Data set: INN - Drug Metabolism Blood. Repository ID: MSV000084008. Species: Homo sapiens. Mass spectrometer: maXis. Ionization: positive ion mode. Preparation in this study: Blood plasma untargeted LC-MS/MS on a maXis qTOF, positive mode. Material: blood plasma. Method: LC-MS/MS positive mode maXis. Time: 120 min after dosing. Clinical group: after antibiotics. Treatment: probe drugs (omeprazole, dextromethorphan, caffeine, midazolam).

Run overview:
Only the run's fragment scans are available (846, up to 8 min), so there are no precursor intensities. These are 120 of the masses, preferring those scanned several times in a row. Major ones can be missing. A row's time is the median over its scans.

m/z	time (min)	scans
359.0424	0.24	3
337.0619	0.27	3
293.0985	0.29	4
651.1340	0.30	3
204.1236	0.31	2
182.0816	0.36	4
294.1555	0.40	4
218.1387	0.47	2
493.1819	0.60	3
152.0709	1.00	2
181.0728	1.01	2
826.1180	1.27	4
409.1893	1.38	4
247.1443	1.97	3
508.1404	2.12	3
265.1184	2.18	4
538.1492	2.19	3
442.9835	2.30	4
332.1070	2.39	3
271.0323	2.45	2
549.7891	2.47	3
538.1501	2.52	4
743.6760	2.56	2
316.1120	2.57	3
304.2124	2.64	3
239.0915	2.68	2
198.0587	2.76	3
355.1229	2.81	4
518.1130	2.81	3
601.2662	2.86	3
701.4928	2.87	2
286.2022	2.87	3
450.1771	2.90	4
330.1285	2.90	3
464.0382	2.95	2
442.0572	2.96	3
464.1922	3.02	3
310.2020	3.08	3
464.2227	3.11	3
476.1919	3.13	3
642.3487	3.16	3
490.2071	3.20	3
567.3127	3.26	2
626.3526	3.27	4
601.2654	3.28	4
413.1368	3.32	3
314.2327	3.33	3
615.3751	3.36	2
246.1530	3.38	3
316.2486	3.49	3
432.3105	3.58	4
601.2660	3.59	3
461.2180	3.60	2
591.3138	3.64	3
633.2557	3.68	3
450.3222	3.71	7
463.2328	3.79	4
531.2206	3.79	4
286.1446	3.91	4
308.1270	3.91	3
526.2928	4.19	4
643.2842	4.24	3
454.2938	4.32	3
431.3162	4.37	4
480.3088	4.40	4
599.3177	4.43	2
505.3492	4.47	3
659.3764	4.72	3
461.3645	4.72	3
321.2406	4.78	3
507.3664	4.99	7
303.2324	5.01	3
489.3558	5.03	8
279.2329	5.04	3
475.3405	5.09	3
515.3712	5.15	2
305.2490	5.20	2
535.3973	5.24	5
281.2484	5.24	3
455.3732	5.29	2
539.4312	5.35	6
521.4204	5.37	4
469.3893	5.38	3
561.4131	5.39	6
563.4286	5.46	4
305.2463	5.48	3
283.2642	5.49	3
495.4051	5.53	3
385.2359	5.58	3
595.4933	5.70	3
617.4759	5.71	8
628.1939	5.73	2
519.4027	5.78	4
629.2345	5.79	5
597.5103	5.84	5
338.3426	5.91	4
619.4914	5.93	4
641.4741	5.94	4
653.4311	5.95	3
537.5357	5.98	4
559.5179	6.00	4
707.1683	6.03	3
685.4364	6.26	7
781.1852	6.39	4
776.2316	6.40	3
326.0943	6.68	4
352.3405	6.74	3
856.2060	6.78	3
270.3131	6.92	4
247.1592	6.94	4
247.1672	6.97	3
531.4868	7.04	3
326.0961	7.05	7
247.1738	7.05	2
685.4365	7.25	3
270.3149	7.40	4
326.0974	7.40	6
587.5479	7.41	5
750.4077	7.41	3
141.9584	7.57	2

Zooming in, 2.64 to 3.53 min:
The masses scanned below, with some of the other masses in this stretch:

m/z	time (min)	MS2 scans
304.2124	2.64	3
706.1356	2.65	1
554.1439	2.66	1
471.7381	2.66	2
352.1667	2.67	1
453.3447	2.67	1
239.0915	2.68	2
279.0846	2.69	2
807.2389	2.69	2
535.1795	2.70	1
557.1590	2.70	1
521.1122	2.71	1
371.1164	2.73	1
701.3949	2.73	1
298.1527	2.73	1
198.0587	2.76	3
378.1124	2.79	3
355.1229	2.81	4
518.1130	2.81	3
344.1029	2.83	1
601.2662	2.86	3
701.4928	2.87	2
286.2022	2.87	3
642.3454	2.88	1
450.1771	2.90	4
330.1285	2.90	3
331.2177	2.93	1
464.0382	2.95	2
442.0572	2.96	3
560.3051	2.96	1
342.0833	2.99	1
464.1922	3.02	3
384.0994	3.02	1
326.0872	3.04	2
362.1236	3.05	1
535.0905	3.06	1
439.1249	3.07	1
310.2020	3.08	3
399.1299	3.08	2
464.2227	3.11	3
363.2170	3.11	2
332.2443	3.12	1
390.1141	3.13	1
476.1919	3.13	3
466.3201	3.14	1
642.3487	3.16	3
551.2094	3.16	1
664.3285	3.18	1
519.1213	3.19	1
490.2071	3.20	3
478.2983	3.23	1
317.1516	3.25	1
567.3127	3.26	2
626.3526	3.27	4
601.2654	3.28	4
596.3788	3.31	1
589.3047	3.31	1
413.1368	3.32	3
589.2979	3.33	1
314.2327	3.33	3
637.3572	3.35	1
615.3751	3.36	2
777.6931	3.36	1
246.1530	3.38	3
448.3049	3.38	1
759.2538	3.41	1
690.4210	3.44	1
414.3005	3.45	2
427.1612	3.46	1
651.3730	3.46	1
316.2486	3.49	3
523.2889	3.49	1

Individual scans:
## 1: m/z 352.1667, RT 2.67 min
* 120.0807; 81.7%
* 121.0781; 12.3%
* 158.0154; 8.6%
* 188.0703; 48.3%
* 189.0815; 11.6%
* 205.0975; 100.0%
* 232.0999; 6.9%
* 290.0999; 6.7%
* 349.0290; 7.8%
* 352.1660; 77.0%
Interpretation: Composition C20H22N3O3+; not identified further. Class: Carboxylic acids and derivatives.
Assigned peaks: 120.0807 C8H10N+; 188.0703 C11H10NO2+; 205.0975 C11H13N2O2+; 352.1660 C20H22N3O3+ precursor
Possible structures for C20H21N3O3 [M+H]+ (probability): H-phe-trp-oh, NC(Cc1ccccc1)C(=O)NC(Cc1c[nH]c2ccccc12)C(=O)O, p=42%; other, p=58%

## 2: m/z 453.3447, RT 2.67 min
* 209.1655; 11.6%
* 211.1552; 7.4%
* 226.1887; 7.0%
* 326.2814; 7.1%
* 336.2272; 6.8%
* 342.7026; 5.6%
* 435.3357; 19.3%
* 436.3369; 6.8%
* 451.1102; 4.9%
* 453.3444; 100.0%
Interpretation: Composition C24H45N4O4+; not identified further. A better scan would help confirm this.

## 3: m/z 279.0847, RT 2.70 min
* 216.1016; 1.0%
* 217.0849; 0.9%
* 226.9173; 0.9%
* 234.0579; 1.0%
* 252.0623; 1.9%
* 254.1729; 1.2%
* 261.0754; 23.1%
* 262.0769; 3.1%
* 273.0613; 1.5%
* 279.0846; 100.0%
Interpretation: Best ion formula, uncertain: C12H16NaO6+. A better scan would help confirm this.
Assigned peaks: 261.0754 C12H14NaO5+ loss of H2O; 279.0846 C12H16NaO6+ precursor

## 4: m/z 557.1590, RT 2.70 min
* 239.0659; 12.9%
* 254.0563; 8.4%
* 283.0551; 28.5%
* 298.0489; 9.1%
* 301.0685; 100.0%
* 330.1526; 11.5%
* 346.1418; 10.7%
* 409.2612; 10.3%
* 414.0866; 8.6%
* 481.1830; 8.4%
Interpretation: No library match. Ranked ion formulas (unconfirmed): C23H29N2O14+ 0.11.

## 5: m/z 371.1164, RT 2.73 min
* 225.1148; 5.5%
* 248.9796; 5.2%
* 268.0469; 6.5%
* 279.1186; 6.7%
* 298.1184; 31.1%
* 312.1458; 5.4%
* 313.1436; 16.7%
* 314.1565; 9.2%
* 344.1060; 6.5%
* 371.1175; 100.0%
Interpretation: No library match. Ranked ion formulas (unconfirmed): C18H19N4O3S+ 0.09. Precursor loses HCN to 344.1060.

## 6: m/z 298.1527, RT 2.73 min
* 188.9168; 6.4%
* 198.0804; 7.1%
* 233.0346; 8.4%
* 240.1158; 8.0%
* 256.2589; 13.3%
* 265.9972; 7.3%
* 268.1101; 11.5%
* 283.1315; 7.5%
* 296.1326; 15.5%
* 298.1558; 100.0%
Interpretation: Best ion formula, uncertain: C17H20N3O2+. A better scan would help confirm this.

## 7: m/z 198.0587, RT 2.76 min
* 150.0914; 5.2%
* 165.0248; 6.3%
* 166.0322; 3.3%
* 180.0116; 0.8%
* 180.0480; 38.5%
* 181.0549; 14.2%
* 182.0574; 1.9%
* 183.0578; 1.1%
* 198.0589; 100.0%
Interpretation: Composition C9H12NO2S+; not identified further.
Assigned peaks: 150.0914 C9H12NO+ loss of OS; 166.0322 C8H8NOS+ loss of CH4O; 180.0480 C9H10NOS+ loss of H2O; 198.0589 C9H12NO2S+ precursor

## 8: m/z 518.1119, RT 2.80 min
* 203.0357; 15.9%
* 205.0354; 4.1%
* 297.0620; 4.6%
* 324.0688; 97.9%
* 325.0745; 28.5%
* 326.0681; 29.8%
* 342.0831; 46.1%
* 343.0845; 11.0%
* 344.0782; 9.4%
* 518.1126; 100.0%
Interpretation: [M+H]+ of C24H21ClFN3O7; a weak lead is 1-hydroxymidazolam beta-glucuronide, O=C(O)C1OC(OCc2ncc3n2-c2ccc(Cl)cc2C(c2ccccc2F)=NC3)C(O)C(O)C1O or something close to it. Class: Benzodiazepines.

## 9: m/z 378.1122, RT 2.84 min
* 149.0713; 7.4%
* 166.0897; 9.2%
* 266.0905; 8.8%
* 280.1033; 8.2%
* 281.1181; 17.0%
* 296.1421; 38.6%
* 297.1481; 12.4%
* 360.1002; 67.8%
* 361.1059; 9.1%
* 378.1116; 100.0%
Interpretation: Best ion formula, uncertain: C17H20N3O5S+.
Assigned peaks: 149.0713 C8H9N2O+; 266.0905 C15H12N3O2+; 280.1033 C14H18NO3S+ loss of C3H2N2O2; 296.1421 C17H18N3O2+ loss of H2O3S; 360.1002 C17H18N3O4S+ loss of H2O; 378.1116 C17H20N3O5S+ precursor

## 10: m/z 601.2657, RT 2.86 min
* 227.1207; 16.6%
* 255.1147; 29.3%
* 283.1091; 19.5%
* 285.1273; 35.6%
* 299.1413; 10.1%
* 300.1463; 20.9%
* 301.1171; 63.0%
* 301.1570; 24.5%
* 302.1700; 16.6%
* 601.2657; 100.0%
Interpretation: Best ion formula, uncertain: C33H37N4O7+. A better scan would help confirm this.
Assigned peaks: 227.1207 C14H15N2O+; 285.1273 C21H17O+; 302.1700 C13H24N3O5+; 601.2657 C33H37N4O7+ precursor

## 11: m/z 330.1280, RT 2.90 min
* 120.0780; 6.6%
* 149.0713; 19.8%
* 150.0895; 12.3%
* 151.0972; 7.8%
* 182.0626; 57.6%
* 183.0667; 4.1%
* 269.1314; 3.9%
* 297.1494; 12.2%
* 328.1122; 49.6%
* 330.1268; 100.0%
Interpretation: Ufiprazole, COc1ccc2nc(SCc3ncc(C)c(OC)c3C)[nH]c2c1; C17H19N3O2S, [M+H]+. No standard was run. Class: Benzimidazoles.
Assigned peaks: 120.0780 C3H10N3O2+; 149.0713 C8H9N2O+; 182.0626 C9H12NOS+; 269.1314 C16H17N2O2+ loss of CH3NS; 330.1268 C17H20N3O2S+ precursor
Possible structures for C17H19N3O2S [M+H]+ (probability): Ufiprazole, COc1ccc2nc(SCc3ncc(C)c(OC)c3C)[nH]c2c1, p=90%; other, p=10%

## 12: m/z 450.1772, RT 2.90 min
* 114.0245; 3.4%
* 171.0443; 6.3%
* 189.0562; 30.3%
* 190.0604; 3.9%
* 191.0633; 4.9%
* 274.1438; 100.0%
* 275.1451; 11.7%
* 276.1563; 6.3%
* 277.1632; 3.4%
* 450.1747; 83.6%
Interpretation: C22H28NO9+; most likely C22H27NO9 as [M+H]+. No structure assigned. Class: Organooxygen compounds.
Assigned peaks: 171.0443 C11H7O2+; 189.0562 C11H9O3+; 274.1438 C16H20NO3+; 450.1747 C22H28NO9+ precursor
Possible structures for C22H27NO9 [M+H]+ (probability): O=C(O)C1OC(Oc2cc(C=CC=CC(=O)N3CCCCC3)ccc2O)C(O)C(O)C1O, p=17%; O=C(O)C1OC(Oc2ccc(C=CC=CC(=O)N3CCCCC3)cc2O)C(O)C(O)C1O (in silico), p=6%; other, p=77%

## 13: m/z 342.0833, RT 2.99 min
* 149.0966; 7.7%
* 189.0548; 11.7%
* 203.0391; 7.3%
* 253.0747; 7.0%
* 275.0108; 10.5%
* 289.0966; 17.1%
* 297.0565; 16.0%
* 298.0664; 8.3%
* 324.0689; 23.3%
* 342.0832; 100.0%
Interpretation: Best ion formula, uncertain: C18H14ClFN3O+. A better scan would help confirm this.

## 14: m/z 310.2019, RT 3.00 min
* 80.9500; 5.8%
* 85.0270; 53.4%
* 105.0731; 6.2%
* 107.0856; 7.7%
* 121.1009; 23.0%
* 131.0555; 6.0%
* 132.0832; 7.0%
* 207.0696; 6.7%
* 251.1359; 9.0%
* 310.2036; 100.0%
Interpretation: Best ion formula, uncertain: C17H28NO4+. Class: Fatty Acyls.
Assigned peaks: 85.0270 C4H5O2+; 107.0856 C8H11+; 121.1009 C9H13+; 310.2036 C17H28NO4+ precursor

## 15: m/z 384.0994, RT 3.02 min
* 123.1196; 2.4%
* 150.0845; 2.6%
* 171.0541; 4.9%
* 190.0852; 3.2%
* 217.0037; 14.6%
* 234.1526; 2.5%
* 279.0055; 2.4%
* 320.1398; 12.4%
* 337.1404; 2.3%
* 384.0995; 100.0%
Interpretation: Likely Omeprazole sulfone, COc1ccc2nc(S(=O)(=O)Cc3ncc(C)c(OC)c3C)[nH]c2c1 (C17H19N3O4S, [M+Na]+). Class: Benzimidazoles. Another ion of the same compound would help confirm this.
Assigned peaks: 217.0037 C8H6N2NaO2S+; 320.1398 C17H19N3NaO2+ loss of O2S; 384.0995 C17H19N3NaO4S+ precursor

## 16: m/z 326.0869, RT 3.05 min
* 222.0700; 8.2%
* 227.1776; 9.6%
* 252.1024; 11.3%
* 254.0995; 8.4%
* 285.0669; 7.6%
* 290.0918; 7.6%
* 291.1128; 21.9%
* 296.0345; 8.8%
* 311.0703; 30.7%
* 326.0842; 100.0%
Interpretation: Best ion formula, uncertain: C18H14ClFN3+.

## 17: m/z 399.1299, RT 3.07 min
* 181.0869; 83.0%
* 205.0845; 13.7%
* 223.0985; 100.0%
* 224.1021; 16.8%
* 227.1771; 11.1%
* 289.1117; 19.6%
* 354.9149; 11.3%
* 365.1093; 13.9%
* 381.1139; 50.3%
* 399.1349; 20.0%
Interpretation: Best ion formula, uncertain: C18H23O10+.
Assigned peaks: 181.0869 C10H13O3+; 205.0845 C12H13O3+; 223.0985 C12H15O4+; 381.1139 C18H21O9+ loss of H2O

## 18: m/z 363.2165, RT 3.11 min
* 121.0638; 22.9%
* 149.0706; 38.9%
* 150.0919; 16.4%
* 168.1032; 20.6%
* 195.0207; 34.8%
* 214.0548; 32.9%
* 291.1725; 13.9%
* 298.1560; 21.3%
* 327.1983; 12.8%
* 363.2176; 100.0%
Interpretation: Composition C21H31O5+; not identified further. A better scan would help confirm this.

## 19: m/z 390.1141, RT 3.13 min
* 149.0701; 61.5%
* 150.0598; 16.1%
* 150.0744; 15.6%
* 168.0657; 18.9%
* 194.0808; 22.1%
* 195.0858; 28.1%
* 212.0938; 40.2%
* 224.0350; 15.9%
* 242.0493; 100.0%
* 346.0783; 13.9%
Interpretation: Likely COC(=O)c1cnc(CS(=O)c2nc3ccc(OC)cc3[nH]2)c(C)c1OC (C18H19N3O5S, [M+H]+). Class: Benzimidazoles.
Assigned peaks: 149.0701 C8H9N2O+; 150.0598 C5H12NO2S+; 168.0657 C8H10NO3+; 194.0808 C10H12NO3+; 195.0858 C11H15OS+; 242.0493 C10H12NO4S+; 346.0783 C17H16NO5S+ loss of CH4N2
Possible structures for C18H19N3O5S [M+H]+ (probability): COC(=O)c1cnc(CS(=O)c2nc3ccc(OC)cc3[nH]2)c(C)c1OC, p=70%; other, p=30%

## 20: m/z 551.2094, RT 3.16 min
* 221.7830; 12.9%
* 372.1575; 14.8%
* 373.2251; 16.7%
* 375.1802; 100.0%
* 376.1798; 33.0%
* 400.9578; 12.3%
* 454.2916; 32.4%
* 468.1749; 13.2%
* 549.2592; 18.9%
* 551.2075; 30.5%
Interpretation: Best ion formula, uncertain: C25H36NaO12+. A better scan would help confirm this.
Assigned peaks: 373.2251 C19H33O7+; 551.2075 C25H36NaO12+ precursor

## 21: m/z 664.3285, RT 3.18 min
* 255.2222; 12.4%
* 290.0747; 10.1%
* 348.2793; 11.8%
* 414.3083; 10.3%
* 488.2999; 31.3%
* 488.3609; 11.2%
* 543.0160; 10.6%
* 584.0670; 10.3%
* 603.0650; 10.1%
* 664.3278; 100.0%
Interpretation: Best ion formula, uncertain: C32H51NNaO12+. Another ion of the same compound would help confirm this.

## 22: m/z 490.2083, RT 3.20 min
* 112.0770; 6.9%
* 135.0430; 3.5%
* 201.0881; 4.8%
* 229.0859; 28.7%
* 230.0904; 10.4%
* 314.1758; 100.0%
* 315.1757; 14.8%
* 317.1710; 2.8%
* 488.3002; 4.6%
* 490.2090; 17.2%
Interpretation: C25H32NO9+; most likely C25H31NO9 as [M+H]+. No structure assigned. Class: Organooxygen compounds.
Assigned peaks: 112.0770 C6H10NO+; 229.0859 C14H13O3+; 314.1758 C19H24NO3+; 315.1757 C23H23O+; 490.2090 C25H32NO9+ precursor
Possible structures for C25H31NO9 [M+H]+ (probability): COc1cc(C=CC=CC=CC(=O)N2CCCCC2)ccc1OC1OC(C(=O)O)C(O)C(O)C1O (in silico), p=12%; other, p=88%

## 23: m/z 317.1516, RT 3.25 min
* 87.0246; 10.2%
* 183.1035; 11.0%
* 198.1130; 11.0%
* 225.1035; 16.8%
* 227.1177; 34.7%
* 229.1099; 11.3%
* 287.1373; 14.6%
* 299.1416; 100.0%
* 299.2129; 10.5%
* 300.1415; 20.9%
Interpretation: Best ion formula, uncertain: C17H21N2O4+. A better scan would help confirm this.
Assigned peaks: 183.1035 C10H15O3+; 198.1130 C10H16NO3+; 225.1035 C14H13N2O+ loss of C3H8O3; 227.1177 C14H15N2O+ loss of C3H6O3; 287.1373 C16H19N2O3+ loss of CH2O; 299.1416 C17H19N2O3+ loss of H2O

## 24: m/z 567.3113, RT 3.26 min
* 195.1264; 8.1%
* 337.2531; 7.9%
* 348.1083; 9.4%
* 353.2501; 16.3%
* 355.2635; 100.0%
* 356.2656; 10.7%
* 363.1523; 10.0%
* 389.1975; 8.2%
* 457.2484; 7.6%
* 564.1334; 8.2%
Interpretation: Best ion formula, uncertain: C30H47O10+. A better scan would help confirm this.
Assigned peaks: 337.2531 C24H33O+; 355.2635 C24H35O2+; 389.1975 C22H29O6+; 457.2484 C23H37O9+

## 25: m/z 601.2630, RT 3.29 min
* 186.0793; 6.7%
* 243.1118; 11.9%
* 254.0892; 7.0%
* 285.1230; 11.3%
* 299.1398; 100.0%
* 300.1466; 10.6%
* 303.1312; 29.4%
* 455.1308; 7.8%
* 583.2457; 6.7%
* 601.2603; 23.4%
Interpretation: Best ion formula, uncertain: C33H37N4O7+. A better scan would help confirm this.
Assigned peaks: 285.1230 C16H17N2O3+; 455.1308 C25H19N4O5+; 601.2603 C33H37N4O7+ precursor

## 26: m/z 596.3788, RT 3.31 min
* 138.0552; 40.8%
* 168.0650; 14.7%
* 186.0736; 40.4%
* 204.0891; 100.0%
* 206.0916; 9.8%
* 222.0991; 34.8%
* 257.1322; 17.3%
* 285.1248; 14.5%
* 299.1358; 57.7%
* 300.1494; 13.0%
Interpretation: Best ion formula, uncertain: C32H54NO9+.
Assigned peaks: 138.0552 C7H8NO2+; 168.0650 C8H10NO3+; 204.0891 C8H14NO5+; 222.0991 C8H16NO6+; 257.1322 C20H17+; 285.1248 C21H17O+; 299.1358 C11H23O9+
Possible structures for C32H53NO9 [M+H]+ (probability): CC(=O)NC1C(OC2CCC3(C)C(C2)CC(O)C2C3CCC3(C)C(C(C)CCC(=O)O)CCC23)OC(CO)C(O)C1O, p=22%; CC(=O)NC1C(OC2CCC3(C)C(CCC4C3CC(O)C3(C)C(C(C)CCC(=O)O)CCC43)C2)OC(CO)C(O)C1O, p=11%; CC(=O)NC1C(OC2CCC3(C)C(C2)C(O)CC2C4CCC(C(C)CCC(=O)O)C4(C)CCC23)OC(CO)C(O)C1O, p=10%; CC(=O)NC1C(OC2CC3C4CCC(C(C)CCC(=O)O)C4(C)CCC3C3(C)CCC(O)CC23)OC(CO)C(O)C1O, p=3%; other, p=54%

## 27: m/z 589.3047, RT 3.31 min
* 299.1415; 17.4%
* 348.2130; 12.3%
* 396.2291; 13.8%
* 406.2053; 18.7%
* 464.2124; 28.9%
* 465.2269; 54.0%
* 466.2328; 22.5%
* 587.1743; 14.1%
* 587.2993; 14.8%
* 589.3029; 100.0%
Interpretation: Best ion formula, uncertain: C30H46NaO10+. Another ion of the same compound would help confirm this.

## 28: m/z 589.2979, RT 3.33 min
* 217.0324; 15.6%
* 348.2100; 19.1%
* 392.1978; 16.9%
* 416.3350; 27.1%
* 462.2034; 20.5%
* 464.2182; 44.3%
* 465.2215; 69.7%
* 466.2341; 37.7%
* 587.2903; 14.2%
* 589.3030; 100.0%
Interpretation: Best ion formula, uncertain: C30H46NaO10+. Another ion of the same compound would help confirm this.

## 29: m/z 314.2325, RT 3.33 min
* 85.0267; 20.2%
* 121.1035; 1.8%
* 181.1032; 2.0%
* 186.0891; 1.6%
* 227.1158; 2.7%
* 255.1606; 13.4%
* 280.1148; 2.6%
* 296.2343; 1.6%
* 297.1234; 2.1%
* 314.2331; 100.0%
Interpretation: Best ion formula, uncertain: C17H32NO4+. Class: Fatty Acyls.
Assigned peaks: 85.0267 C4H5O2+; 255.1606 C14H23O4+ loss of C3H9N; 314.2331 C17H32NO4+ precursor

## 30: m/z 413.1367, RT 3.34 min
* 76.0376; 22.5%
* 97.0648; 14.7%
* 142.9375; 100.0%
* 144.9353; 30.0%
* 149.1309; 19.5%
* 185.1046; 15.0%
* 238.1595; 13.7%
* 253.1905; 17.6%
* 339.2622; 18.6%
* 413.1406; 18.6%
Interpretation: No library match. No formula scored well. Small ions: 76.0376 C2H6NO2+.

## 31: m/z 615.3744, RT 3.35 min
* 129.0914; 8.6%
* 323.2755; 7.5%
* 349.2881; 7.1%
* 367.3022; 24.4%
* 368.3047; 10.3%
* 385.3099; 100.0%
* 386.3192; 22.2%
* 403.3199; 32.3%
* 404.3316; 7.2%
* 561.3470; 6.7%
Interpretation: C32H55O11+; most likely C32H54O11 as [M+H]+. No structure assigned. Class: Steroids and steroid derivatives.
Assigned peaks: 129.0914 C7H13O2+; 323.2755 C24H35+; 385.3099 C26H41O2+; 403.3199 C26H43O3+; 561.3470 C32H49O8+ loss of 3 H2O

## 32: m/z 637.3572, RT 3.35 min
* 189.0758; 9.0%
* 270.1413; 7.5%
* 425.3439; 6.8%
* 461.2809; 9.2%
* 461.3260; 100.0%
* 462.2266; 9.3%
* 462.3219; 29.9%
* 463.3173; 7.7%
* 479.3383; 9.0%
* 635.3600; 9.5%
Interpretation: Appears at about the same time as scan 31, and the two masses fit one molecule, C32H54O11, as [M+H]+ there and [M+Na]+ here. The ion is then C32H54NaO11+.
Assigned peaks: 189.0758 C8H13O5+

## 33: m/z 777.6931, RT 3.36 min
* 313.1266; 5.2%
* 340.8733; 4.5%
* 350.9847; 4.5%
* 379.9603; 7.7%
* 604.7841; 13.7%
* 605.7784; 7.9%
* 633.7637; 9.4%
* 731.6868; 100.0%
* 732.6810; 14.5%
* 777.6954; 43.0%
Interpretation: Best ion formula, uncertain: C47H94NaO6+. A better scan would help confirm this.
Assigned peaks: 731.6868 C46H92NaO4+ loss of CH2O2; 777.6954 C47H94NaO6+ precursor

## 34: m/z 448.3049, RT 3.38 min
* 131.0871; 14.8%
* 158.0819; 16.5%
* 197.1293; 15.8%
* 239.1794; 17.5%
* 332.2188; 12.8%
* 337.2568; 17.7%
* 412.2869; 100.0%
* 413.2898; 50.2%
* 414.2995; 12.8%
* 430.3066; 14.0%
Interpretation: Composition C26H42NO5+; not identified further. Class: Steroids and steroid derivatives.
Assigned peaks: 131.0871 C10H11+; 158.0819 C7H12NO3+; 239.1794 C18H23+; 332.2188 C20H30NO3+; 337.2568 C24H33O+; 412.2869 C26H38NO3+ loss of 2 H2O
Possible structures for C26H43NO6 [M+H-H2O]+ (probability): CC(CCC(=O)NCC(=O)O)C1CCC2C3CC(O)C4CC(O)CCC4(C)C3CC(O)C12C, p=14%; glycocholic acid, CC(CCC(=O)NCC(=O)O)C1CCC2C3C(O)CC4CC(O)CCC4(C)C3CC(O)C12C, p=4%; other, p=82%

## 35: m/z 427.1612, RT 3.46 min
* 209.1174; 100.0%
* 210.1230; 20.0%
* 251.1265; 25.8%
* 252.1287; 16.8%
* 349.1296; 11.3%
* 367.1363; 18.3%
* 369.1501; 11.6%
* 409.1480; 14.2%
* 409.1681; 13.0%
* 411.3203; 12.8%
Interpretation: Best ion formula, uncertain: C20H27O10+.
Assigned peaks: 209.1174 C12H17O3+; 251.1265 C14H19O4+; 349.1296 C18H21O7+ loss of C2H6O3; 367.1363 C18H23O8+ loss of C2H4O2; 409.1480 C20H25O9+ loss of H2O

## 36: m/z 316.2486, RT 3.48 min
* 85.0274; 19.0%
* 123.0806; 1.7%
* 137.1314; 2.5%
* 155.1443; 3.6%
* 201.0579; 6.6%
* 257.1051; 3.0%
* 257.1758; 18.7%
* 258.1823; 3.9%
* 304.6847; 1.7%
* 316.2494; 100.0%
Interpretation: Composition C17H34NO4+; not identified further. Class: Fatty Acyls.
Assigned peaks: 85.0274 C4H5O2+; 123.0806 C8H11O+; 137.1314 C10H17+; 155.1443 C10H19O+; 257.1758 C14H25O4+ loss of C3H9N; 316.2494 C17H34NO4+ precursor

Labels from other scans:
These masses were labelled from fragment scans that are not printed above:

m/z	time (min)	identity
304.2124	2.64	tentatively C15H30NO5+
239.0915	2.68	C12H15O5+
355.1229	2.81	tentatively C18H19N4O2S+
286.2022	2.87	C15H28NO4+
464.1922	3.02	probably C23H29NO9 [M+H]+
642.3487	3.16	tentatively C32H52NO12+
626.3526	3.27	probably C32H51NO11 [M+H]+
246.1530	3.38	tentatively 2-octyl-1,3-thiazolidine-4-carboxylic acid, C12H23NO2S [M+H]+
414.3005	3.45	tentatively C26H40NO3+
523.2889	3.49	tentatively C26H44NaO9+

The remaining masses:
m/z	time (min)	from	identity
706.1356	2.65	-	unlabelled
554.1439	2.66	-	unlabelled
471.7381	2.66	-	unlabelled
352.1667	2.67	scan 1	C20H22N3O3+
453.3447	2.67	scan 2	probably C24H45N4O4+
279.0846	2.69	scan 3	tentatively C12H16NaO6+
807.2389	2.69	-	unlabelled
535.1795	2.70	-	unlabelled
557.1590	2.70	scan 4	unlabelled
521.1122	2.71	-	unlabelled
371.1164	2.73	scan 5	unlabelled
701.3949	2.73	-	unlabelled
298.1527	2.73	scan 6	tentatively C17H20N3O2+
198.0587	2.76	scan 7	C9H12NO2S+
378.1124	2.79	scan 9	tentatively C17H20N3O5S+
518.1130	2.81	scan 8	tentatively 1-hydroxymidazolam beta-glucuronide or an isomer, C24H21ClFN3O7 [M+H]+
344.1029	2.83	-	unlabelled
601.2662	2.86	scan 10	tentatively C33H37N4O7+
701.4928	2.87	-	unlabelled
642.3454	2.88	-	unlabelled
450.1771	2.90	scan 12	probably C22H27NO9 [M+H]+
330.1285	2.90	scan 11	Ufiprazole, C17H19N3O2S [M+H]+
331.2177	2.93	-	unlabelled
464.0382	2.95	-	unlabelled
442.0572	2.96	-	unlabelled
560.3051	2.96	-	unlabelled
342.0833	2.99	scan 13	tentatively C18H14ClFN3O+
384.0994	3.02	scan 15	likely Omeprazole sulfone, C17H19N3O4S [M+Na]+
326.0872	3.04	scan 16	tentatively C18H14ClFN3+
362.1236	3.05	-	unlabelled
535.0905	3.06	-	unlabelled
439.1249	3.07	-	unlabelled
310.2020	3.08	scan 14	tentatively C17H28NO4+
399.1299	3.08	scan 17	tentatively C18H23O10+
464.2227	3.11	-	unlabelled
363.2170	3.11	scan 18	probably C21H31O5+
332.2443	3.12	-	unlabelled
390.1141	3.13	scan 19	likely COC(=O)c1cnc(CS(=O)c2nc3ccc(OC)cc3[nH]2)c(C)c1OC, C18H19N3O5S [M+H]+
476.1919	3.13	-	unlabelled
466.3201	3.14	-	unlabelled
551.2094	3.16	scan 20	tentatively C25H36NaO12+
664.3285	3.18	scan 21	tentatively C32H51NNaO12+
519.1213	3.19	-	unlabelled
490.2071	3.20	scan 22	probably C25H31NO9 [M+H]+
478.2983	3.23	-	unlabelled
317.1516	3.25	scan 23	tentatively C17H21N2O4+
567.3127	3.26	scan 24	tentatively C30H47O10+
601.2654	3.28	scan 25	tentatively C33H37N4O7+
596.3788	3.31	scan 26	tentatively C32H54NO9+
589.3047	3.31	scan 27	tentatively C30H46NaO10+
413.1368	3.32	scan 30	unlabelled
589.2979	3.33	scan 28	tentatively C30H46NaO10+
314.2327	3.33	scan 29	tentatively C17H32NO4+
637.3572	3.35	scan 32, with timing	probably [M+Na]+ of the molecule that gives 615.3751 (C32H54O11)
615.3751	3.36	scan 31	probably C32H54O11 [M+H]+
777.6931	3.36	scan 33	tentatively C47H94NaO6+
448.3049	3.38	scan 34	C26H42NO5+
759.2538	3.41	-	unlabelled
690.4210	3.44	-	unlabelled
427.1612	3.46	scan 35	tentatively C20H27O10+
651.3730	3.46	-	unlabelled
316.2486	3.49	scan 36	C17H34NO4+

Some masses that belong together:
- At 3.36 min, 2 masses probably come from one molecule, C32H54O11: 615.3751 [M+H]+ and 637.3572 [M+Na]+.